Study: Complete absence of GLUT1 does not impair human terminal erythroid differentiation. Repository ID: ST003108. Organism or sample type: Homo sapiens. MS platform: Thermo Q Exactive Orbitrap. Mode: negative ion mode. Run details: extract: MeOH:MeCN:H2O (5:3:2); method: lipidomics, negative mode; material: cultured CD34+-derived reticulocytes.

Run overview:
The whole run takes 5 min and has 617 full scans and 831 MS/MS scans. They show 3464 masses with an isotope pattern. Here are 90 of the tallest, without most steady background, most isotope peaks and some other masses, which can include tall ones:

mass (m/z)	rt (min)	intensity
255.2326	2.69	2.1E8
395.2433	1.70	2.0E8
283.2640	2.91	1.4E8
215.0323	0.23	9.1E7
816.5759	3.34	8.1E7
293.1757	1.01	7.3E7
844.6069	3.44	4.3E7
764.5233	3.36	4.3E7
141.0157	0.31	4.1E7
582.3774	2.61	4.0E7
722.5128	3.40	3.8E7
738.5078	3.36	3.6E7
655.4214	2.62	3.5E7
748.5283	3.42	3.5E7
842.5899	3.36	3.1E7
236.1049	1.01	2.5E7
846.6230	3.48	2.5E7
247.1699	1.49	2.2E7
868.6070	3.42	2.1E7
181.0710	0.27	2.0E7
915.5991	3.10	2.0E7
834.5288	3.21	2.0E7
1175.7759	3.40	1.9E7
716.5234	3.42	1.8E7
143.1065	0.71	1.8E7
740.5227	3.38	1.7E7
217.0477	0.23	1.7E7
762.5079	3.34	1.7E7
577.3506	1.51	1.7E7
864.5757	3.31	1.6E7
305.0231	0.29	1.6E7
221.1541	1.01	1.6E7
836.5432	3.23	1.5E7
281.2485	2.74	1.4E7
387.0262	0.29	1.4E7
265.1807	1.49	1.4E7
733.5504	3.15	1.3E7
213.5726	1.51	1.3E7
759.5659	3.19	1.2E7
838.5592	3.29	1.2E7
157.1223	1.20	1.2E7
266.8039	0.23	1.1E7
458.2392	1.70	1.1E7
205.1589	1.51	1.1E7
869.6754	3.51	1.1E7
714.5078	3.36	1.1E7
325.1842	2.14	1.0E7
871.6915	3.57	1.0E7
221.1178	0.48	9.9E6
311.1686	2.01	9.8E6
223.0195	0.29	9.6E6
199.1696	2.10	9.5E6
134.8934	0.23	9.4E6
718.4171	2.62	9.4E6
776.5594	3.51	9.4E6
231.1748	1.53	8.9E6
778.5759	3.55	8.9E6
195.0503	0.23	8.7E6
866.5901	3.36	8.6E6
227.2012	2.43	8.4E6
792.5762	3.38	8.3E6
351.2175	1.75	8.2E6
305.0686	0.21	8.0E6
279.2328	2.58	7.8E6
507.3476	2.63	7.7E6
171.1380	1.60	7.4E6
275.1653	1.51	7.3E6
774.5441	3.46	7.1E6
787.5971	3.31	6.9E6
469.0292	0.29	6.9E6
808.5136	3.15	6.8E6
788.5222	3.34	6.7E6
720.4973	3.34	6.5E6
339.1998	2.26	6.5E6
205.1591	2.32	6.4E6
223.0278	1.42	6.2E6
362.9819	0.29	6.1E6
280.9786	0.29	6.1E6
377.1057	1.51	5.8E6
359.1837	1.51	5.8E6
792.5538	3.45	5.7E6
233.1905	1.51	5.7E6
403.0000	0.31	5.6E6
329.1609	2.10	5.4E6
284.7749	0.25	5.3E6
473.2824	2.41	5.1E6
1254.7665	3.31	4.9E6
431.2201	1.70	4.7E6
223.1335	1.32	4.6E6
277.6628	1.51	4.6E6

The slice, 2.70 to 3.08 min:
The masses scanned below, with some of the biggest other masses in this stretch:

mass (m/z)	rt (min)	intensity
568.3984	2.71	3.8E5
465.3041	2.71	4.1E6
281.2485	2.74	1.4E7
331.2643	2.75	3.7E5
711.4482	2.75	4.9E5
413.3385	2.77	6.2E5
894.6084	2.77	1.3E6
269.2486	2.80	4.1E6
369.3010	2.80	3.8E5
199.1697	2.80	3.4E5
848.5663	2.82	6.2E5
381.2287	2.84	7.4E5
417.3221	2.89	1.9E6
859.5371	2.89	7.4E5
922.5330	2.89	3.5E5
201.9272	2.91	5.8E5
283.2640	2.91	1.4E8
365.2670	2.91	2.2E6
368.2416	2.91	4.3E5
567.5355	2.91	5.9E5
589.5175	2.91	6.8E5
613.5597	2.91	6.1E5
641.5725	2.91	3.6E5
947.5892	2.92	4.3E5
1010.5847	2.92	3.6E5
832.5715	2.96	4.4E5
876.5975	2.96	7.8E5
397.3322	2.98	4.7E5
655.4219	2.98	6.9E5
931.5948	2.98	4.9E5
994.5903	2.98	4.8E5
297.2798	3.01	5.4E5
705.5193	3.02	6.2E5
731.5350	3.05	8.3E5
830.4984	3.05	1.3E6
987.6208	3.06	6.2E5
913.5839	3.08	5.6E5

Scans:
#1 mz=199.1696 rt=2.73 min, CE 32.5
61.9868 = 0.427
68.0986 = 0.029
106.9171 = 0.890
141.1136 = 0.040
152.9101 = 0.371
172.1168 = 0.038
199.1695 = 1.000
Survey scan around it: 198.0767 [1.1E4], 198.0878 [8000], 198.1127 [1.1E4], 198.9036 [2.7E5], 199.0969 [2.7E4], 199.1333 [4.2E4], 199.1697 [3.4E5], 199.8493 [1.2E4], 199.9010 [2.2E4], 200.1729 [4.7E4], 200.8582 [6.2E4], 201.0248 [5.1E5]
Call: Tentative composition C12H23O2-. Some main peaks are unassigned, so the spectrum may be mixed. The spectrum may be mixed.

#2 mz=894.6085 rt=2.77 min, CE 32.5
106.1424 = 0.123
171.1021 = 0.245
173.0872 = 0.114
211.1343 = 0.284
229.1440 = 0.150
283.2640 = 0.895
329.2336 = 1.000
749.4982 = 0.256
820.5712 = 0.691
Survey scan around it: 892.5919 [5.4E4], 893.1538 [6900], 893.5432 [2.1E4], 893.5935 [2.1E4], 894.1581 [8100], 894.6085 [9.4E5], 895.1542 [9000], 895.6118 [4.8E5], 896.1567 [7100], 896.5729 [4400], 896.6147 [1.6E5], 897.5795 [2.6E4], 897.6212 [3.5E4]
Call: Tentative composition C46H89NO13P-.

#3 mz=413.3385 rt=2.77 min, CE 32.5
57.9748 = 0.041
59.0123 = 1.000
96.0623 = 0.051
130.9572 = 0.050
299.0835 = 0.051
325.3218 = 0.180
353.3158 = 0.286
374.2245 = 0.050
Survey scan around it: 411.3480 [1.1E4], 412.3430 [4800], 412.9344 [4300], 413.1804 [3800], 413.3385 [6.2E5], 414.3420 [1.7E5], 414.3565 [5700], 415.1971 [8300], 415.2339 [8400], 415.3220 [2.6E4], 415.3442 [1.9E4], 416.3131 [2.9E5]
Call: Tentative composition C23H45N2O4-. Some main peaks are unassigned, so the spectrum may be mixed.

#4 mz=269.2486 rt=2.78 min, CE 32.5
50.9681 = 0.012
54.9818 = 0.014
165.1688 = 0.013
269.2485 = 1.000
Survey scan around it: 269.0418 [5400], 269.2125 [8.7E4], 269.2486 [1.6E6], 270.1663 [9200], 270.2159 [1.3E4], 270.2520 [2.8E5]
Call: Ion formula C17H33O2-; adduct and structure open.

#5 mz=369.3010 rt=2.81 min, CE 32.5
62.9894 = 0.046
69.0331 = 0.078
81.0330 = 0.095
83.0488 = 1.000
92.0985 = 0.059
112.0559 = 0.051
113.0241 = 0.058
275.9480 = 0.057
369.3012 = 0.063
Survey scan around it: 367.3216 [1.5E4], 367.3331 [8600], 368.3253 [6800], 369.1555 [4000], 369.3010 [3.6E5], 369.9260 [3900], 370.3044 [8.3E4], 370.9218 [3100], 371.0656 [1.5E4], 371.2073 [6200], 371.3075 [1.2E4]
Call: C22H41O4-; most likely C22H42O4 as [M-H]-. No structure assigned.

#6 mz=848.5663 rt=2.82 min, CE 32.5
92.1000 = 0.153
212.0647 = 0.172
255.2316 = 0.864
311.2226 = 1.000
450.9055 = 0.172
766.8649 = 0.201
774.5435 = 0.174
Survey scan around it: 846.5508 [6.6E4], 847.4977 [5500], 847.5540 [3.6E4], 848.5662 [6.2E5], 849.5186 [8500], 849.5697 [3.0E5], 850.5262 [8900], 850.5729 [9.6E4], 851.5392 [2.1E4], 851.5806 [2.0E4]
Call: Ion formula C44H83NO12P-; adduct and structure open. This scan alone may not settle the call.
Peak assignments:
  311.2226 C18H31O4-
  255.2316 C16H31O2-

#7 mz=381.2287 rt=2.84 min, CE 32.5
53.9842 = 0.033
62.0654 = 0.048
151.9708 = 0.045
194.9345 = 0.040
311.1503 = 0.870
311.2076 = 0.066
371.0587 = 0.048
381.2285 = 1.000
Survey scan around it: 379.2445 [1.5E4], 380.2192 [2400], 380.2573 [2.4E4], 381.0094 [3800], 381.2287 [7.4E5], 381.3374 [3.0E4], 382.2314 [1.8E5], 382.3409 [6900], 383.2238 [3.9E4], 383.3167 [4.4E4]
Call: Candidate ion formulas, none certain: C18H34FO7-, score 0.95. If C18H34FO7-: peaks explained: 311.2076 C14H31O7-, 311.1503 C13H24FO7-.

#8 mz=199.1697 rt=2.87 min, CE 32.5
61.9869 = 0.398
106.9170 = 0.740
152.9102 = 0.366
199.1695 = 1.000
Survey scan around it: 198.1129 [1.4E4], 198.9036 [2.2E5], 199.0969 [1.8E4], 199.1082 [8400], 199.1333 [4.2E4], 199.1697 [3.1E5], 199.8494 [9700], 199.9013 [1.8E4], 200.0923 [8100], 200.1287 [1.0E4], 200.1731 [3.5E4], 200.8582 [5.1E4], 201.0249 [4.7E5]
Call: Tentative composition C12H23O2-. Some main peaks are unassigned, so the spectrum may be mixed.

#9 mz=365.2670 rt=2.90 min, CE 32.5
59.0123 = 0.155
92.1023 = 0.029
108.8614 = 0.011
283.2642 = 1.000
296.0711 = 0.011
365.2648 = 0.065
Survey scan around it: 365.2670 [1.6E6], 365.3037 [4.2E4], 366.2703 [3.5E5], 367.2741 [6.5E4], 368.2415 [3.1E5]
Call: Tentative composition C20H38NaO4-. Another ion of the same compound would help confirm this.
Peak assignments:
  365.2648 C20H38NaO4- precursor
  283.2642 C18H35O2- (loss of C2H3NaO2)

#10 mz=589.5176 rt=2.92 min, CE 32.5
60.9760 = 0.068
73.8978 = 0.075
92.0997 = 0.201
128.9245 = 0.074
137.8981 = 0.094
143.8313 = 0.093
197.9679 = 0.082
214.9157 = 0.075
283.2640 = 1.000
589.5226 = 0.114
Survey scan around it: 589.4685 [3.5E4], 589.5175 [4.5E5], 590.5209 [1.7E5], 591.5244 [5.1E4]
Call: C36H70NaO4-; most likely C36H72O4 as [M+Na-2H]-. No structure assigned. Another ion of the same compound would help confirm this.
Peak assignments:
  589.5226 C36H70NaO4- precursor
  283.2640 C18H35O2-

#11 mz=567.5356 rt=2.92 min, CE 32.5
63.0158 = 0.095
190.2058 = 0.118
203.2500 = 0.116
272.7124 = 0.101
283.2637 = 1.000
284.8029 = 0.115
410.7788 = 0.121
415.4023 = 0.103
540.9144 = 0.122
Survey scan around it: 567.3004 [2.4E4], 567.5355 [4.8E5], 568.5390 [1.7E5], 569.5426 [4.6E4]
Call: Comes out with scan 10, and together they fit one molecule, C36H72O4, as [M+Na-2H]- there and [M-H]- here. That would make the ion C36H71O4-.
Peak assignments:
  283.2637 C18H35O2-

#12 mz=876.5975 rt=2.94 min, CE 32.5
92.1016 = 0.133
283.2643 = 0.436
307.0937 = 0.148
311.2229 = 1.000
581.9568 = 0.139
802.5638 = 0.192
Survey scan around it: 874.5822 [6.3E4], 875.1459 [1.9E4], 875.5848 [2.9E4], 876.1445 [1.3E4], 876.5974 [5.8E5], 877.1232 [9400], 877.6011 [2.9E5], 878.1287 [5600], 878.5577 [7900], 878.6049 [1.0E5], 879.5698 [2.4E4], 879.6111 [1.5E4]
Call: C46H87NO12P-; most likely C44H84NO10P as [M+CH3COO]-. No structure assigned.
Peak assignments:
  307.0937 C12H20O7P-
  283.2643 C18H35O2-

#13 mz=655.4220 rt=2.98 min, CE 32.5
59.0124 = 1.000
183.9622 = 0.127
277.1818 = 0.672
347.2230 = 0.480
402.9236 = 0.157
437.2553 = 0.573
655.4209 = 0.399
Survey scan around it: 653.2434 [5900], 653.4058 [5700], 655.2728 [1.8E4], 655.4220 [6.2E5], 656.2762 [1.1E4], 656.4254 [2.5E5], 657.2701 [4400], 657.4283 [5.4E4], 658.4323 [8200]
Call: Tentative composition C39H59O8-. The call may need more than this one scan.

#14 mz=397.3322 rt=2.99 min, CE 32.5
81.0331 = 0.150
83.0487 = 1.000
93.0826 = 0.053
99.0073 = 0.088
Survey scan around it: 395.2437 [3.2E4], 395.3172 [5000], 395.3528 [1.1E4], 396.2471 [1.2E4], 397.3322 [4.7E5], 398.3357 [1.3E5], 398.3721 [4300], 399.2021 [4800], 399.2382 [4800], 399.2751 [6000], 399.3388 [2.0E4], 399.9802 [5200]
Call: Ion formula C24H45O4-; adduct and structure open. This scan alone may not settle the call. Some main peaks are unassigned, so the spectrum may be mixed.

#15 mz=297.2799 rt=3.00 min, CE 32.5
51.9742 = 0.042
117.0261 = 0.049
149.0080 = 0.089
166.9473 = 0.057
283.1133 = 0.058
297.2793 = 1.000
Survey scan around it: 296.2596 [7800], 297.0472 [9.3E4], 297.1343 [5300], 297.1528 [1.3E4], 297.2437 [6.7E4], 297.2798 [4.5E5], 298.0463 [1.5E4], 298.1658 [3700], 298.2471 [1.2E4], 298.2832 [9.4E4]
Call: Tentative composition C19H37O2-.

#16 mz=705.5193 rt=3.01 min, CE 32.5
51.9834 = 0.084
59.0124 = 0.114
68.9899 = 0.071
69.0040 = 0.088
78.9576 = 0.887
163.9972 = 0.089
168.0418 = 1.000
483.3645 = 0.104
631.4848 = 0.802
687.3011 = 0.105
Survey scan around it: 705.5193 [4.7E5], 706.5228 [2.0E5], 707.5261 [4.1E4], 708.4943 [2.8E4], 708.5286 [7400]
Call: Ion formula C37H74N2O8P-; adduct and structure open.

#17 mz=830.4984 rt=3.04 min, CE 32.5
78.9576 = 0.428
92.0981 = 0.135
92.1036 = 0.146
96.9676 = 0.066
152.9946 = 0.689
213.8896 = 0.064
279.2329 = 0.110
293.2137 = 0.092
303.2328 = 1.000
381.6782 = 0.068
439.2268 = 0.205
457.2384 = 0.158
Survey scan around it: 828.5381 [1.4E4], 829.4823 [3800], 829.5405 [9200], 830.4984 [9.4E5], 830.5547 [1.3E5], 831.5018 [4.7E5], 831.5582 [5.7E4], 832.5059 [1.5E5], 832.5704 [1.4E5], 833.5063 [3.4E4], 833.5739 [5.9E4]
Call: Tentatively the lipid PS 38:5 (C44H76NO10P, [M+Na-2H]-). Another ion of the same compound would help confirm this.
Peak assignments:
  457.2384 C26H36NO4P-•
  439.2268 C30H31O3-
  303.2328 C20H31O2-
  279.2329 C18H31O2-

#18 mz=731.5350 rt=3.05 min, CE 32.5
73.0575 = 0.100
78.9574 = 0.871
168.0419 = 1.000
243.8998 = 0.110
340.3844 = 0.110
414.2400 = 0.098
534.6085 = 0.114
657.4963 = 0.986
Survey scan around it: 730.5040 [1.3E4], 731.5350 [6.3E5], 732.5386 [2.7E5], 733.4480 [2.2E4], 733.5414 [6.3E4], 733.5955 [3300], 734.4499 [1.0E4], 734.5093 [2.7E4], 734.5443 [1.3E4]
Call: C39H76N2O8P-; most likely C37H73N2O6P as [M+CH3COO]-. No structure assigned.
Peak assignments:
  657.4963 C36H70N2O6P- (loss of C3H6O2)
  414.2400 C21H37NO5P-
  168.0419 C4H11NO4P-

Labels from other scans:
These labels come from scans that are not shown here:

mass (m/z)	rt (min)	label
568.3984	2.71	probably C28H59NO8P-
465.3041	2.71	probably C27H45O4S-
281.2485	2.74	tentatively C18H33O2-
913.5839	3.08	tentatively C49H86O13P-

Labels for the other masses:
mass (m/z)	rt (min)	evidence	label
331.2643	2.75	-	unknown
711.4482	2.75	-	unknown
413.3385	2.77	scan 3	tentatively C23H45N2O4- (the spectrum may be mixed)
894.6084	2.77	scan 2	tentatively C46H89NO13P-
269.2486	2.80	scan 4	probably C17H33O2-
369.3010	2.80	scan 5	probably C22H42O4 [M-H]-
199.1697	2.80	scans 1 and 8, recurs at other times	tentatively C12H23O2- (the spectrum may be mixed) (perhaps background, or a peak's tail)
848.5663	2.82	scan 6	probably C44H83NO12P-
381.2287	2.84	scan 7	unknown
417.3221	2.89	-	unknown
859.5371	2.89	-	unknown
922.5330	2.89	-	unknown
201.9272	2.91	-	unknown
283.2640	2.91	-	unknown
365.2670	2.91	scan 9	tentatively C20H38NaO4-
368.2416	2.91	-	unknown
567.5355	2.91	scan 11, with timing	probably [M-H]- of the molecule that gives 589.5175 (C36H72O4)
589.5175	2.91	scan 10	probably C36H72O4 [M+Na-2H]-
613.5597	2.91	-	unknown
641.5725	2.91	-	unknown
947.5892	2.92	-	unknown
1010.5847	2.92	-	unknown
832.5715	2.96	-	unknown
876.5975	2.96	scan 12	probably C44H84NO10P [M+CH3COO]-
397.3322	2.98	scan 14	probably C24H45O4- (the spectrum may be mixed)
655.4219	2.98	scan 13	tentatively C39H59O8-
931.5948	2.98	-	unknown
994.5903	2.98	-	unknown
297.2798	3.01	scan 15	tentatively C19H37O2-
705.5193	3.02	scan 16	probably C37H74N2O8P-
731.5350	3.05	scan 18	probably C37H73N2O6P [M+CH3COO]-
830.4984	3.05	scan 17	tentatively PS 38:5, C44H76NO10P [M+Na-2H]-
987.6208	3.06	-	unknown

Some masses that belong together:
- At 2.91 min, 2 masses probably come from one molecule, C36H72O4: 589.5175 [M+Na-2H]- and 567.5355 [M-H]-.